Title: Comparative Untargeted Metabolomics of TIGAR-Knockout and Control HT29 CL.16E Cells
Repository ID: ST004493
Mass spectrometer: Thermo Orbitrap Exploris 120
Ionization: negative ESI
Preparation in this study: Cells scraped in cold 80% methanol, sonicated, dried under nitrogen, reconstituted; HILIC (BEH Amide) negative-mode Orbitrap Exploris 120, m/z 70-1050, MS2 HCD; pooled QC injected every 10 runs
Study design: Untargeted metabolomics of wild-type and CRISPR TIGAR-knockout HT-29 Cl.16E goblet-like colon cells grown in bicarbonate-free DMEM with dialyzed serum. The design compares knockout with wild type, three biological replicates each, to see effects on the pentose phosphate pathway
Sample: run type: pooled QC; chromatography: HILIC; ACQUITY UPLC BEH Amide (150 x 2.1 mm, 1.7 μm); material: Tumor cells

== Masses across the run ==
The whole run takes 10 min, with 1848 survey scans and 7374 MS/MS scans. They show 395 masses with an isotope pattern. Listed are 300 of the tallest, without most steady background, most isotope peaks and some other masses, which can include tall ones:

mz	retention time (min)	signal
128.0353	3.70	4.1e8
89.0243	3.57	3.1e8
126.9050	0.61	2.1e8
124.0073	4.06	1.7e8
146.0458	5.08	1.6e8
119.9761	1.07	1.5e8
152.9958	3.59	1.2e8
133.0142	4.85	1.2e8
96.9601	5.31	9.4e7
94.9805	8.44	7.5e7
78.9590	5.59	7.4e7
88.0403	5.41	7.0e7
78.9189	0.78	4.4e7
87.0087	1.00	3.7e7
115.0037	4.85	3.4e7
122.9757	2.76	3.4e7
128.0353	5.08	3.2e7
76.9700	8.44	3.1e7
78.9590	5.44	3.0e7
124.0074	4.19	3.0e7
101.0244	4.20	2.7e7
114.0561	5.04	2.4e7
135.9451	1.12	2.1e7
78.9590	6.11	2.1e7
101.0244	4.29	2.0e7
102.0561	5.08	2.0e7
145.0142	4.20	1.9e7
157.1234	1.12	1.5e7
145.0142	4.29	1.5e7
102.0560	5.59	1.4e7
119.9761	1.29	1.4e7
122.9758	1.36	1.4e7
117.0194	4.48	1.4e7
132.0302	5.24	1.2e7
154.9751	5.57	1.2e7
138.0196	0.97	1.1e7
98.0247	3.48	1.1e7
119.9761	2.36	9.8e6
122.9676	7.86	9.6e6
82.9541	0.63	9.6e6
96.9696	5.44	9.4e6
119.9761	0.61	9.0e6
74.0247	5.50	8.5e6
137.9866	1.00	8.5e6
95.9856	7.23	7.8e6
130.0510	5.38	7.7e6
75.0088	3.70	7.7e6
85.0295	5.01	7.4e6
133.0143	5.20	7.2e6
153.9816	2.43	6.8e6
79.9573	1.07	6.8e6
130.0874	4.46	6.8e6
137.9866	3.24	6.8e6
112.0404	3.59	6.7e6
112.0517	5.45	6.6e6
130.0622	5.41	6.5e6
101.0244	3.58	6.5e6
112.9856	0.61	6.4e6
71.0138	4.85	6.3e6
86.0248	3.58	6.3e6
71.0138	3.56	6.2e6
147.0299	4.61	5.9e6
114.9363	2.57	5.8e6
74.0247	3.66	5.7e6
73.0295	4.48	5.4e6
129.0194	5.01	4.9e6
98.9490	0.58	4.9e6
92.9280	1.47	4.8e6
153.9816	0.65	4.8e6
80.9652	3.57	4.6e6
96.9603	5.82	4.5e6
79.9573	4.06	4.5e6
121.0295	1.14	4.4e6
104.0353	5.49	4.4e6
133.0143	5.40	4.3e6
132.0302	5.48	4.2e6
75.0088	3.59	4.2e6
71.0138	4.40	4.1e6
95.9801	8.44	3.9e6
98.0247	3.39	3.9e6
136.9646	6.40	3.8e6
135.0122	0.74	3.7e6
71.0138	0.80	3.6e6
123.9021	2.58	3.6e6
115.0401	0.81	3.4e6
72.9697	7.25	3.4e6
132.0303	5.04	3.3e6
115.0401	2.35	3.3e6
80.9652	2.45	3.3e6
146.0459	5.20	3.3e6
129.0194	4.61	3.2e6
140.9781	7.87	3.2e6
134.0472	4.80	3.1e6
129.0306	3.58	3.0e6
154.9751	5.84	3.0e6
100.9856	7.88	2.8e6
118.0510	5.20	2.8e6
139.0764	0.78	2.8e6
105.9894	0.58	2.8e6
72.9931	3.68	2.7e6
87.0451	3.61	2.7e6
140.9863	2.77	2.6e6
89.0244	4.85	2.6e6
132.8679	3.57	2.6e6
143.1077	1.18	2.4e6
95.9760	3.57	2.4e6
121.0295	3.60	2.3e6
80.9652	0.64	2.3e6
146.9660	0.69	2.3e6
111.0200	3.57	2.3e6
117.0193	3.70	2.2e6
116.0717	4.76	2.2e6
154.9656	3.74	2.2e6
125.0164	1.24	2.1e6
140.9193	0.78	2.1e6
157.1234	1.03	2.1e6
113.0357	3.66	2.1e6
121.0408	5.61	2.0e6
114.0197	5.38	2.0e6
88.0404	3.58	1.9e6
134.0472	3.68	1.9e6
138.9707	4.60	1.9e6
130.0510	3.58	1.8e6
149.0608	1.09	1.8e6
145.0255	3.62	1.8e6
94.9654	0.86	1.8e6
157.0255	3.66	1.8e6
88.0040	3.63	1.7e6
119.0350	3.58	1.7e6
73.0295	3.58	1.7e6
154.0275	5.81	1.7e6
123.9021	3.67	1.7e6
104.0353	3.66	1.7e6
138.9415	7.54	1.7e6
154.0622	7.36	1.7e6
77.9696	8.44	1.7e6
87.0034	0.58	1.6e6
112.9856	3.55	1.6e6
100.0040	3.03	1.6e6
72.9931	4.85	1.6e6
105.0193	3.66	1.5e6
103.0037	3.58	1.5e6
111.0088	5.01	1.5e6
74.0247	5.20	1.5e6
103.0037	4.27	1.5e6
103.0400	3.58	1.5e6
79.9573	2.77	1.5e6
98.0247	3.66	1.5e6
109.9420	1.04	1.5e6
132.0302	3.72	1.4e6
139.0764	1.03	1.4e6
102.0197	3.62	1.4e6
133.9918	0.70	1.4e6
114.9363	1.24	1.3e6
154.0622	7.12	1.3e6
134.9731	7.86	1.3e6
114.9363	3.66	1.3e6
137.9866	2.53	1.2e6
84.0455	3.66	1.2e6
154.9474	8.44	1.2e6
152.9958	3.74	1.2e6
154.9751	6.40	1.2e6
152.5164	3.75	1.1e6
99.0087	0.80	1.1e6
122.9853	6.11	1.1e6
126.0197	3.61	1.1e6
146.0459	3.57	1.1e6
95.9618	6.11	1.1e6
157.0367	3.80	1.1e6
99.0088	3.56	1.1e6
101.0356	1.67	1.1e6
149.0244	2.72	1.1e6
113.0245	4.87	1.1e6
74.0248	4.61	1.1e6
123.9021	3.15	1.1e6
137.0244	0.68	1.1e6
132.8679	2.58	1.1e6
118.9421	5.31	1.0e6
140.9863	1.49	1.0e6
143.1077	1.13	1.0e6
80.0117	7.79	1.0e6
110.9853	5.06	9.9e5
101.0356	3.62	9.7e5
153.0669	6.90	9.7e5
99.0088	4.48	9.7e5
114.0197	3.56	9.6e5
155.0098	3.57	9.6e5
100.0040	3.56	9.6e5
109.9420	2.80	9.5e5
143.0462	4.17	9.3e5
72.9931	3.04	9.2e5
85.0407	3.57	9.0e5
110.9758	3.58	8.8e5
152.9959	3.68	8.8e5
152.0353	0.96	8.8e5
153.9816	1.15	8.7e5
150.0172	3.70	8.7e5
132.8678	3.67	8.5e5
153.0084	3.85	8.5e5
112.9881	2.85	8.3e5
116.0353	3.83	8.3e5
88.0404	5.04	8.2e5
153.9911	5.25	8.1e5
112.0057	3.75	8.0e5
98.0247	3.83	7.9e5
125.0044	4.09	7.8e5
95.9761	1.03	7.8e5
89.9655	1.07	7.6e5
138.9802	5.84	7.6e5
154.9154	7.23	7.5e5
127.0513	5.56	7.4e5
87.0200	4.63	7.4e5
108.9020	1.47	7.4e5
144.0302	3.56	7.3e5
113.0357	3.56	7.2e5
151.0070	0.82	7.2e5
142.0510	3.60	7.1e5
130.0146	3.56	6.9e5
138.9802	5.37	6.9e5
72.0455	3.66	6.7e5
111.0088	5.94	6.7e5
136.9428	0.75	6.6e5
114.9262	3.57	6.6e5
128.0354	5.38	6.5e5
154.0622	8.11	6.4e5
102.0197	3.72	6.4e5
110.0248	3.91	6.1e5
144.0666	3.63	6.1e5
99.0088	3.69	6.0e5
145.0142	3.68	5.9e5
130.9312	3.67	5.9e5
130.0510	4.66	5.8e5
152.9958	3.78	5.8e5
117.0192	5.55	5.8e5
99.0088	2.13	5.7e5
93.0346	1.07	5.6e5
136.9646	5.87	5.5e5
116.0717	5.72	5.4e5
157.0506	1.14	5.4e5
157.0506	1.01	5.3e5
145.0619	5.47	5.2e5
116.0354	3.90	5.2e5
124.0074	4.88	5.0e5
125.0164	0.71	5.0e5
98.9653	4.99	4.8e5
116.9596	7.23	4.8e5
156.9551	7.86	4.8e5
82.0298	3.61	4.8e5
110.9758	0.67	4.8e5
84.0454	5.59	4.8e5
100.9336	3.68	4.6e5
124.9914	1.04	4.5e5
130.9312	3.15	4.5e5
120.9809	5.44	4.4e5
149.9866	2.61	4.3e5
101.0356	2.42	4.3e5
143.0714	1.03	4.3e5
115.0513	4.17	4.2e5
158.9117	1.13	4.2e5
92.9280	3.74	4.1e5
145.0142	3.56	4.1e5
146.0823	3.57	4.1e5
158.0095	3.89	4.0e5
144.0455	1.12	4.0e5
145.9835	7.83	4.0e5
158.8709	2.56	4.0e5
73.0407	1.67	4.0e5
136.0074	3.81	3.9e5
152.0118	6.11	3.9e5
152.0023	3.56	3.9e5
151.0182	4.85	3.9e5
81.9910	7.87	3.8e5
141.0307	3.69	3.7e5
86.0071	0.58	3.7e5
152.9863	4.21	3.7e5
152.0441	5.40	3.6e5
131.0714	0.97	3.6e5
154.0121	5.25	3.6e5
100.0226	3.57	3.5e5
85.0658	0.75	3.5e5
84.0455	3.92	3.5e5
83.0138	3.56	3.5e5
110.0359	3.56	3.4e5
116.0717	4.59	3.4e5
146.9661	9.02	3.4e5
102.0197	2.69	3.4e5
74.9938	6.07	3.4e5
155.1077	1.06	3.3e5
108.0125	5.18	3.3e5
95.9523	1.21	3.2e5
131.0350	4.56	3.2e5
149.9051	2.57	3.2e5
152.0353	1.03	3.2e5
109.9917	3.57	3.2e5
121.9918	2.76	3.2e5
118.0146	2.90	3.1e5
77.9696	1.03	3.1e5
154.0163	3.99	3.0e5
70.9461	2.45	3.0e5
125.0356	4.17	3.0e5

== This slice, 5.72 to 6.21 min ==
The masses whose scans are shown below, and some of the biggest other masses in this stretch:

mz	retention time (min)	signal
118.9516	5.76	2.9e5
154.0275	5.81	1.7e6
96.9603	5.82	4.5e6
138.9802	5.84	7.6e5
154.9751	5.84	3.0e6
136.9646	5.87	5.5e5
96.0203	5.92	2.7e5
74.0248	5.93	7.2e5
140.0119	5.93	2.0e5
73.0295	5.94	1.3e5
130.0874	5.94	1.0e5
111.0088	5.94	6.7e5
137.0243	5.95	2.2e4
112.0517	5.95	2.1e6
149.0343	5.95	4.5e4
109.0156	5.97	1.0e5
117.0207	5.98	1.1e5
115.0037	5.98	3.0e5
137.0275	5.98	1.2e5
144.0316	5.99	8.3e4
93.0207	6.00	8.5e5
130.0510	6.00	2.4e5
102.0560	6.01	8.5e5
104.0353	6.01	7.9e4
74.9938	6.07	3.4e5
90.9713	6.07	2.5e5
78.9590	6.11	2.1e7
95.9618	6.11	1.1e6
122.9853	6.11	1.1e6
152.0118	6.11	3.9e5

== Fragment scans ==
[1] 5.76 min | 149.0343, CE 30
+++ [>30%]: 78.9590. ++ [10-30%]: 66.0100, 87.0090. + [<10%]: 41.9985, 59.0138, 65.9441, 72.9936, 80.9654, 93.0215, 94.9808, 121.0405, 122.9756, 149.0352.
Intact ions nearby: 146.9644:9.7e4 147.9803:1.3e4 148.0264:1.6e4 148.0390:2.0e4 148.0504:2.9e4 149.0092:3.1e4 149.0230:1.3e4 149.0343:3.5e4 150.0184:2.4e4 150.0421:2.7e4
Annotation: Small ions: 87.0090 C3H3O3-, 72.9936 C2HO3-, 59.0138 C2H3O2-. The spectrum may be mixed.

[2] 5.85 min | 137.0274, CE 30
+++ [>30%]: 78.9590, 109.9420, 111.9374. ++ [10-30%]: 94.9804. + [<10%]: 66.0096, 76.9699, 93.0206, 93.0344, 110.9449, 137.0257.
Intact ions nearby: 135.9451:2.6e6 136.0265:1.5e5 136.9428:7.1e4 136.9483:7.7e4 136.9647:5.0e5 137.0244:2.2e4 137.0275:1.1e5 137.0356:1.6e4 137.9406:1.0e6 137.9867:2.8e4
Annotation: Likely inorganic or metal-containing ion. Confidence 0.80. The spectrum may be mixed.

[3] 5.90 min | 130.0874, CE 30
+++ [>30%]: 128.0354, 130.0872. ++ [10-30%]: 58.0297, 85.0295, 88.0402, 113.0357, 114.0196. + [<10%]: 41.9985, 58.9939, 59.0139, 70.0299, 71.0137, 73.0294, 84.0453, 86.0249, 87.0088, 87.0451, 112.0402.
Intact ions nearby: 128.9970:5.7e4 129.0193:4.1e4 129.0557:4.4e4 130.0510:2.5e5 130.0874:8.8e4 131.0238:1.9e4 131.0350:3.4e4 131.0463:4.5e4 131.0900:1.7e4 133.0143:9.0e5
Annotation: Losses from the precursor: C2H7N to 85.0295. Small ions: 88.0402 C3H6NO2-, 87.0451 C4H7O2-, 86.0249 C3H4NO2-, 85.0295 C4H5O2-, 84.0453 C4H6NO-, 73.0294 C3H5O2-, 71.0137 C3H3O2-, 70.0299 C3H4NO-, 59.0139 C2H3O2-, 58.0297 C2H4NO-. The spectrum may be mixed.

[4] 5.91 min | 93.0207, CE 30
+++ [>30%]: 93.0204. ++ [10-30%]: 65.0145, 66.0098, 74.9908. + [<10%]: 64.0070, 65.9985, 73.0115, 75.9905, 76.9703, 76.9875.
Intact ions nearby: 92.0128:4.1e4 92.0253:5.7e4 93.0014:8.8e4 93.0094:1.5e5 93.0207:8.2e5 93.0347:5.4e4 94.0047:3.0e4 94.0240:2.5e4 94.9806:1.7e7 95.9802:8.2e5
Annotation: C3HN4-; most likely C3H2N4 as [M-H]-. No structure assigned.

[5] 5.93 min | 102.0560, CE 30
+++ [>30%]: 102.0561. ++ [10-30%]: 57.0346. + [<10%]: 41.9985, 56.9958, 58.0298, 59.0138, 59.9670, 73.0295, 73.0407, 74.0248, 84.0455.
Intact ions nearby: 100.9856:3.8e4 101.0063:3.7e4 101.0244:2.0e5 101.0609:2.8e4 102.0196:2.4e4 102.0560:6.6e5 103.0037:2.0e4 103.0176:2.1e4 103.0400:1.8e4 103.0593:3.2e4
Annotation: The ion is C4H8NO2-. Confidence 1.00.
Peaks:
  m/z 41.9985 CNO- loss of C3H8O
  m/z 57.0346 C3H5O- loss of CH3NO
  m/z 58.0298 C2H4NO- loss of C2H4O
  m/z 59.0138 C2H3O2- loss of C2H5N
  m/z 73.0295 C3H5O2- loss of CH3N
  m/z 74.0248 C2H4NO2- loss of C2H4
  m/z 84.0455 C4H6NO- loss of H2O
  m/z 102.0561 precursor

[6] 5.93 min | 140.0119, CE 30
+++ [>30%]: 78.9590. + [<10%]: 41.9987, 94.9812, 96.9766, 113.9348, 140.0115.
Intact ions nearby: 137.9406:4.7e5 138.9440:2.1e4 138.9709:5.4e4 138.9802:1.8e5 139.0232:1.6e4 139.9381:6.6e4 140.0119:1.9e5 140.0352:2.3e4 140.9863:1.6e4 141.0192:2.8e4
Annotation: Tentative composition C3H7ClNO3-. This ion alone may not settle the call. Confidence 0.89.
Peaks:
  m/z 78.9590 CClO2- loss of C2H7NO
  m/z 140.0115 precursor

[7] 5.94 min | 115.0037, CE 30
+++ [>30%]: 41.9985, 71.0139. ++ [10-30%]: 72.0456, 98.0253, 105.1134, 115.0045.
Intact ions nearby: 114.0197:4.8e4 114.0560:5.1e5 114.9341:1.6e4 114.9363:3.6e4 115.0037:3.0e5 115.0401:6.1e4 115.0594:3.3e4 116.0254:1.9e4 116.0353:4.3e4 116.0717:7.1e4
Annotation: The ion is C4H3O4-. Confidence 1.00.
Peaks:
  m/z 71.0139 C3H3O2- loss of CO2
  m/z 115.0045 precursor

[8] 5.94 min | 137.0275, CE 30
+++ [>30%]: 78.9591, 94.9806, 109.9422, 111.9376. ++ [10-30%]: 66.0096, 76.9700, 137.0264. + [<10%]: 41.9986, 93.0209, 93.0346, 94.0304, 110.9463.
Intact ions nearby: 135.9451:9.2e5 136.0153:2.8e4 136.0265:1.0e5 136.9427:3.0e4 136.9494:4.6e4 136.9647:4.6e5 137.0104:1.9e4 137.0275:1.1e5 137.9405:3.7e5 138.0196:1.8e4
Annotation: Likely inorganic or metal-containing ion. Confidence 0.80. The spectrum may be mixed.

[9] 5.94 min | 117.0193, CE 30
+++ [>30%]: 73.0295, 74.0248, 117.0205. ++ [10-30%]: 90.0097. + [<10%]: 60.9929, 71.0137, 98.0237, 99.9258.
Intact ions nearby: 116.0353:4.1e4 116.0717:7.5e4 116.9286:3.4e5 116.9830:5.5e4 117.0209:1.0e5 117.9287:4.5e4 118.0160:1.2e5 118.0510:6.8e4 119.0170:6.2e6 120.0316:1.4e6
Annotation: The ion is C4H5O4-. The spectrum may be mixed.

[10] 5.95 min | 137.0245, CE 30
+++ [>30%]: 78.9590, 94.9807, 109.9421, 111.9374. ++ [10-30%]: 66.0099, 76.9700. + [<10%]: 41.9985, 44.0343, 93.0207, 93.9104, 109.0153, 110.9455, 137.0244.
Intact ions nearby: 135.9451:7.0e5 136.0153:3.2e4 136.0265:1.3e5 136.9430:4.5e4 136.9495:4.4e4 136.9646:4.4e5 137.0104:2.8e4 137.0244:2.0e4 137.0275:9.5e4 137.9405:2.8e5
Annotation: C7H5O3-; most likely C7H6O3 as [M-H]-. No structure assigned. The spectrum may be mixed.

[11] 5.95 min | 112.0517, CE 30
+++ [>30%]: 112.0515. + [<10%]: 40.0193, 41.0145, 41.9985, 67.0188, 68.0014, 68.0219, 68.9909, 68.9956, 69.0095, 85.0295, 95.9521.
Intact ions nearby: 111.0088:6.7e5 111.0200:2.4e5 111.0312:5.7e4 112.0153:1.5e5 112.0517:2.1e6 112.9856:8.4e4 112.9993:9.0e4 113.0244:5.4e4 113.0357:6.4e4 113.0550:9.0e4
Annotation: C4H6N3O-; most likely C4H7N3O as [M-H]-. No structure assigned.

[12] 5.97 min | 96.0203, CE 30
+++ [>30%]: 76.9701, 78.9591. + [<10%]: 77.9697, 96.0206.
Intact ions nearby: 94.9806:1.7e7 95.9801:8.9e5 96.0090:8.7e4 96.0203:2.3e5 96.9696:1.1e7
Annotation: Likely inorganic or metal-containing ion. Confidence 0.80. The spectrum may be mixed.

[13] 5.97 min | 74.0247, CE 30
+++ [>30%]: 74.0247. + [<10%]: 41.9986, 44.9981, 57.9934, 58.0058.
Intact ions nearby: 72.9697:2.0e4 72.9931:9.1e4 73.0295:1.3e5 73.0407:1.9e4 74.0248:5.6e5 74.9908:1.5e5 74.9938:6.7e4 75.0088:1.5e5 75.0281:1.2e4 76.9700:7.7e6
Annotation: C2H4NO2-; most likely C2H5NO2 as [M-H]-. No structure assigned. Confidence 0.99. Likely class: Carboxylic acids and derivatives.
Peaks:
  m/z 41.9986 CNO- loss of CH4O
  m/z 44.9981 CHO2- loss of CH3N
  m/z 57.9934 CNO2- loss of CH4
  m/z 74.0247 precursor
Structure candidates for C2H5NO2 [M-H]-, most likely first:
  Acetohydroxamic acid, CC(=O)NO, p=0.42
  Glycine, NCC(=O)O, p=0.05
  not listed, p=0.53

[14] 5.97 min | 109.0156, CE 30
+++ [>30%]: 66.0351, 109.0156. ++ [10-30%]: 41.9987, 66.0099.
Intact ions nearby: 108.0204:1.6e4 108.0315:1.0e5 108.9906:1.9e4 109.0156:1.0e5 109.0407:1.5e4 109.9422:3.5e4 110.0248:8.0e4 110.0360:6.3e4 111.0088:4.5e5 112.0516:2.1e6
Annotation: The ion is C3HN4O-.

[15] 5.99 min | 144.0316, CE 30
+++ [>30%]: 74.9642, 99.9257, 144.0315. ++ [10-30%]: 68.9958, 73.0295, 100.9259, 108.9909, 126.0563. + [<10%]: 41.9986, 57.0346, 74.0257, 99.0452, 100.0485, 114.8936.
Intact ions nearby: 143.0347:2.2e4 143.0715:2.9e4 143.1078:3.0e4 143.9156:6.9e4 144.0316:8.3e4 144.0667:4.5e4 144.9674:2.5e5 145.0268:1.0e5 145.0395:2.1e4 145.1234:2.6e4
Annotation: Tentative composition C6H2N5-. This spectrum alone may not be enough to confirm it. Much of the strong signal is not assigned to this ion. The spectrum may be mixed.

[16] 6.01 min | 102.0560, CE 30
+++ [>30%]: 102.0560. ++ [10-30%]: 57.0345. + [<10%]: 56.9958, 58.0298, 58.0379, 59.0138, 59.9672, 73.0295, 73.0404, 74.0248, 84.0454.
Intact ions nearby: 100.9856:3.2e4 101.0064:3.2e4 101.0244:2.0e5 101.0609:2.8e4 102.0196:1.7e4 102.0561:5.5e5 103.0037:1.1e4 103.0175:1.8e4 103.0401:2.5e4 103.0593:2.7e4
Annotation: The ion is C4H8NO2-. Confidence 1.00.
Peaks:
  m/z 57.0345 C3H5O- loss of CH3NO
  m/z 58.0298 C2H4NO- loss of C2H4O
  m/z 59.0138 C2H3O2- loss of C2H5N
  m/z 73.0295 C3H5O2- loss of CH3N
  m/z 74.0248 C2H4NO2- loss of C2H4
  m/z 84.0454 C4H6NO- loss of H2O
  m/z 102.0560 precursor

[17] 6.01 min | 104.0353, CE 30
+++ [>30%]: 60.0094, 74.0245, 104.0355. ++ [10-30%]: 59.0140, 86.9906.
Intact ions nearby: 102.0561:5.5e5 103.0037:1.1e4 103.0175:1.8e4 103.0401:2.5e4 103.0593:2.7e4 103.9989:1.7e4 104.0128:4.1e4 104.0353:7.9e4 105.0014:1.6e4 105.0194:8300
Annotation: C3H6NO3-; most likely C3H7NO3 as [M-H]-. No structure assigned. Confidence 0.98.
Peaks:
  m/z 59.0140 C2H3O2- loss of CH3NO
  m/z 60.0094 CH2NO2- loss of C2H4O
  m/z 74.0245 C2H4NO2- loss of CH2O
  m/z 104.0355 precursor
Structure candidates for C3H7NO3 [M-H]-, most likely first:
  2-nitro-1-propanol, CC(CO)[N+](=O)[O-], p=0.15
  SERINE, NC(CO)C(=O)O, p=0.10
  3-Nitropropanol, O=[N+]([O-])CCCO, p=0.03
  N,N-bis(hydroxymethyl)formamide, O=CN(CO)CO, p=0.03
  not listed, p=0.69

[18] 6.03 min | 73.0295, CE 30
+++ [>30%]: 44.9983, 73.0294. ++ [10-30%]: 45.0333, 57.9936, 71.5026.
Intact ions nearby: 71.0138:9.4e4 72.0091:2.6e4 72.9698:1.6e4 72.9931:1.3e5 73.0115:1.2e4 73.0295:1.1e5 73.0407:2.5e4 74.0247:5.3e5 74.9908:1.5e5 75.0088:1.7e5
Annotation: The ion is C3H5O2-. The spectrum may be mixed.

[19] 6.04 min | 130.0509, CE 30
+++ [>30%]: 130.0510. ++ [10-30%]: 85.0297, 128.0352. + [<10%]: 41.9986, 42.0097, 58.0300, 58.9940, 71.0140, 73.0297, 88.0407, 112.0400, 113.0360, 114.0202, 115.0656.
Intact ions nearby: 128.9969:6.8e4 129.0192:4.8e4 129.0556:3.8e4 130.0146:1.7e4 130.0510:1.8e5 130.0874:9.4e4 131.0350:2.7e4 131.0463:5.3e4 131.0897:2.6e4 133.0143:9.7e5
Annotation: The ion is C5H8NO3-. Confidence 1.00.
Peaks:
  m/z 41.9986 CNO- loss of C4H8O2
  m/z 58.0300 C2H4NO- loss of C3H4O2
  m/z 71.0140 C3H3O2- loss of C2H5NO
  m/z 73.0297 C3H5O2- loss of C2H3NO
  m/z 85.0297 C4H5O2- loss of CH3NO
  m/z 88.0407 C3H6NO2- loss of C2H2O
  m/z 112.0400 C5H6NO2- loss of H2O
  m/z 114.0202 C4H4NO3- loss of CH4
  m/z 130.0510 precursor

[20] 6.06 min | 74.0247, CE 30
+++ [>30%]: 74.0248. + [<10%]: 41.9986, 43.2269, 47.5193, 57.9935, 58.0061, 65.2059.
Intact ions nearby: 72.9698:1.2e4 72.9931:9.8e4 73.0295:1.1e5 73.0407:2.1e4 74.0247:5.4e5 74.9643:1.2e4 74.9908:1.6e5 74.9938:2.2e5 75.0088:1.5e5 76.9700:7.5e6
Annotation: C2H4NO2-; most likely C2H5NO2 as [M-H]-. No structure assigned. Confidence 0.96.
Peaks:
  m/z 41.9986 CNO- loss of CH4O
  m/z 57.9935 CNO2- loss of CH4
  m/z 74.0248 precursor
Structure candidates for C2H5NO2 [M-H]-, most likely first:
  Acetohydroxamic acid, CC(=O)NO, p=0.15
  Glycine, NCC(=O)O, p=0.08
  not listed, p=0.77

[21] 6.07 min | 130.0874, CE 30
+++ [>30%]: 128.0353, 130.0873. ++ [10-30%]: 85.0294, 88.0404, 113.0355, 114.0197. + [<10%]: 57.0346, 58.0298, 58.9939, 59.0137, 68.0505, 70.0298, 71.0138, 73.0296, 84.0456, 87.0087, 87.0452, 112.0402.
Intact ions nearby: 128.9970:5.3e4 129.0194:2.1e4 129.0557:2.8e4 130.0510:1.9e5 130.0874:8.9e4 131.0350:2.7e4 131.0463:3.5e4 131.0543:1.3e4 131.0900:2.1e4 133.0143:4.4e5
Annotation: Losses from the precursor: C3H6 to 88.0404, C2H7N to 85.0294. Small ions: 88.0404 C3H6NO2-, 87.0452 C4H7O2-, 85.0294 C4H5O2-, 84.0456 C4H6NO-, 73.0296 C3H5O2-, 71.0138 C3H3O2-, 70.0298 C3H4NO-, 68.0505 C4H6N-, 59.0137 C2H3O2-, 58.0298 C2H4NO-, 57.0346 C3H5O-. The spectrum may be mixed.

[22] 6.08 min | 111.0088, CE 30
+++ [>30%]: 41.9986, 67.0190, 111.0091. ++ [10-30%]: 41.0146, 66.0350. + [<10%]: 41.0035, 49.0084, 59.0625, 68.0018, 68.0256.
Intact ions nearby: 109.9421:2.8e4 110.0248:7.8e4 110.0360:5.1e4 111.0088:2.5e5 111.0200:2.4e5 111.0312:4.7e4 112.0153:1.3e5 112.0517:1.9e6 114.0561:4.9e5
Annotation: C5H3O3-; most likely C5H4O3 as [M-H]-. No structure assigned. The spectrum may be mixed.

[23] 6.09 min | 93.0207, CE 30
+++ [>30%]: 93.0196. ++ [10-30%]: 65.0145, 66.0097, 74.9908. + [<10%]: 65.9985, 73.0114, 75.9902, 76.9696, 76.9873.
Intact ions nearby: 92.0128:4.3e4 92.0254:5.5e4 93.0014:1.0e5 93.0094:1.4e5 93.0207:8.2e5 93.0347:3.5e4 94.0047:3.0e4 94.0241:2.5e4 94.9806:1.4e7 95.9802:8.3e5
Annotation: C3HN4-; most likely C3H2N4 as [M-H]-. No structure assigned.

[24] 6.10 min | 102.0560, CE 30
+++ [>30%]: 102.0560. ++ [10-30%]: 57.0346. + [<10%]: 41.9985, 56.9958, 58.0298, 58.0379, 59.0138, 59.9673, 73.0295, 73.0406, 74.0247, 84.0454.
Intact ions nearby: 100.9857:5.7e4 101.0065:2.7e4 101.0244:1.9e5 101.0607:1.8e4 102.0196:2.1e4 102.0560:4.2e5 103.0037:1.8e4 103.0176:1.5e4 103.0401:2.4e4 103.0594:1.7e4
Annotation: The ion is C4H8NO2-. Confidence 1.00.
Peaks:
  m/z 41.9985 CNO- loss of C3H8O
  m/z 57.0346 C3H5O- loss of CH3NO
  m/z 58.0298 C2H4NO- loss of C2H4O
  m/z 59.0138 C2H3O2- loss of C2H5N
  m/z 73.0295 C3H5O2- loss of CH3N
  m/z 74.0247 C2H4NO2- loss of C2H4
  m/z 84.0454 C4H6NO- loss of H2O
  m/z 102.0560 precursor

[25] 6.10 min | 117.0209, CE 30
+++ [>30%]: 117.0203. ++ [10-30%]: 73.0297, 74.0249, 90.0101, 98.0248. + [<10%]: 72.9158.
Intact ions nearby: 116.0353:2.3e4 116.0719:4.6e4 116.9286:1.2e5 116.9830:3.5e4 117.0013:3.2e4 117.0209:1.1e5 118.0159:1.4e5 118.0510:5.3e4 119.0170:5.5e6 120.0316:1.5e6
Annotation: Losses from the precursor: HCN to 90.0101. Small ions: 73.0297 C3H5O2-. The spectrum may be mixed.

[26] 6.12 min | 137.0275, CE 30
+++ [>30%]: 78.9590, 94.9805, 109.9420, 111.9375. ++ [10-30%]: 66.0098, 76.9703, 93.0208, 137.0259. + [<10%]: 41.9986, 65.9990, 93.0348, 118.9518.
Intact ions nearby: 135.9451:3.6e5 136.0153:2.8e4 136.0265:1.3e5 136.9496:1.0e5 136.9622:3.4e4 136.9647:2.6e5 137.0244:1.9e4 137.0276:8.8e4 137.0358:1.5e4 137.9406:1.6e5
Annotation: Likely inorganic or metal-containing ion. Confidence 0.80. The spectrum may be mixed.

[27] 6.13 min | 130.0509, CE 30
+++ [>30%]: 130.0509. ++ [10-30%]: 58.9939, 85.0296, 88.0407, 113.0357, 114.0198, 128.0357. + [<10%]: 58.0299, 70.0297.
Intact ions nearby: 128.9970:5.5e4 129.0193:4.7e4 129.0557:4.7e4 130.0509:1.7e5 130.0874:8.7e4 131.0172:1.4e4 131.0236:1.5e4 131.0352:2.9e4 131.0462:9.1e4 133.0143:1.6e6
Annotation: The ion is C5H8NO3-. Confidence 0.99.
Peaks:
  m/z 58.0299 C2H4NO- loss of C3H4O2
  m/z 70.0297 C3H4NO- loss of C2H4O2
  m/z 85.0296 C4H5O2- loss of CH3NO
  m/z 88.0407 C3H6NO2- loss of C2H2O
  m/z 114.0198 C4H4NO3- loss of CH4
  m/z 130.0509 precursor

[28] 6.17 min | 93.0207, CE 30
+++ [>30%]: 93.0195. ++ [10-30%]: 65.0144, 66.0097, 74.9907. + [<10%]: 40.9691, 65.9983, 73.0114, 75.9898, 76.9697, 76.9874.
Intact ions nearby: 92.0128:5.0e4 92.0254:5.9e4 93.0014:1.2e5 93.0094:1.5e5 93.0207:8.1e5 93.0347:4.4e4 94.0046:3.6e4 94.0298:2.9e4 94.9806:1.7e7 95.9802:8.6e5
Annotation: C3HN4-; most likely C3H2N4 as [M-H]-. No structure assigned.

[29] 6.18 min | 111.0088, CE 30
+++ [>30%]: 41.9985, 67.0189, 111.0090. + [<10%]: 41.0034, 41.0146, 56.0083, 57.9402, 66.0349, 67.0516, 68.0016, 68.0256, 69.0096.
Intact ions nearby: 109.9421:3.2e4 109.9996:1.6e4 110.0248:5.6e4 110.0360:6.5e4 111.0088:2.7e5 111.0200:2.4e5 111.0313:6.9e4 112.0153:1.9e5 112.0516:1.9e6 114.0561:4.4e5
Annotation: C5H3O3-; most likely C5H4O3 as [M-H]-. No structure assigned. Confidence 0.84. The spectrum may be mixed.
Peaks:
  m/z 41.0034 C2HO- loss of C3H2O2
  m/z 67.0189 C4H3O- loss of CO2
  m/z 111.0090 precursor
Structure candidates for C5H4O3 [M-H]-, most likely first:
  2-Furoic acid, O=C(O)c1ccco1, p=0.24
  3-Furoic acid, O=C(O)c1ccoc1, p=0.09
  Citraconic anhydride, CC1=CC(=O)OC1=O, p=0.09
  6-hydroxypyran-2-one, O=c1cccc(O)o1, p=0.05
  4-hydroxy-5-methylidenefuran-2-one, C=C1OC(=O)C=C1O, p=0.04
  not listed, p=0.49

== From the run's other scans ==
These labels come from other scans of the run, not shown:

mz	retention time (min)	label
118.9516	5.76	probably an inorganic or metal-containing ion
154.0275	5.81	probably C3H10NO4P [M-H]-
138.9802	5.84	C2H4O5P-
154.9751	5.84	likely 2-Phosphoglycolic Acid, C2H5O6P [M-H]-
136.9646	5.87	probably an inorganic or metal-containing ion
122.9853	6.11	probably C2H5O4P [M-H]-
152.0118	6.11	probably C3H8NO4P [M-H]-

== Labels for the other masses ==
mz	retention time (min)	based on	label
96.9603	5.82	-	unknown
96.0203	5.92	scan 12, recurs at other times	probably an inorganic or metal-containing ion (perhaps background, or a peak's tail)
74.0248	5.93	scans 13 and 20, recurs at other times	probably C2H5NO2 [M-H]- (perhaps background, or a peak's tail)
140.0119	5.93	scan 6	tentatively C3H7ClNO3-
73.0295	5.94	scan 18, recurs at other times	probably C3H5O2- (the spectrum may be mixed) (perhaps background, or a peak's tail)
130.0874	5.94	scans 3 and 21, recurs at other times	unknown (perhaps background, or a peak's tail)
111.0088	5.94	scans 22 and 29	probably C5H4O3 [M-H]- (the spectrum may be mixed)
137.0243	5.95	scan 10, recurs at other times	probably C7H6O3 [M-H]- (the spectrum may be mixed) (perhaps background, or a peak's tail)
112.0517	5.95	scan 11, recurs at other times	probably C4H7N3O [M-H]- (perhaps background, or a peak's tail)
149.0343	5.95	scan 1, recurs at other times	unknown (perhaps background, or a peak's tail)
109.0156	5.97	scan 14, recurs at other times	probably C3HN4O- (perhaps background, or a peak's tail)
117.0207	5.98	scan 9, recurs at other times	probably C4H5O4- (the spectrum may be mixed) (perhaps background, or a peak's tail)
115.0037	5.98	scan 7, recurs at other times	C4H3O4- (perhaps background, or a peak's tail)
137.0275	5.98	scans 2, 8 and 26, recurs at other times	probably an inorganic or metal-containing ion (perhaps background, or a peak's tail)
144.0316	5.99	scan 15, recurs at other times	tentatively C6H2N5- (the spectrum may be mixed) (perhaps background, or a peak's tail)
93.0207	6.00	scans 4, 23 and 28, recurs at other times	probably C3H2N4 [M-H]- (perhaps background, or a peak's tail)
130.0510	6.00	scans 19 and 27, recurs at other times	C5H8NO3- (perhaps background, or a peak's tail)
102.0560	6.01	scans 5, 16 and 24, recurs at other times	C4H8NO2- (perhaps background, or a peak's tail)
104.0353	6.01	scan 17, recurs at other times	probably C3H7NO3 [M-H]- (perhaps background, or a peak's tail)
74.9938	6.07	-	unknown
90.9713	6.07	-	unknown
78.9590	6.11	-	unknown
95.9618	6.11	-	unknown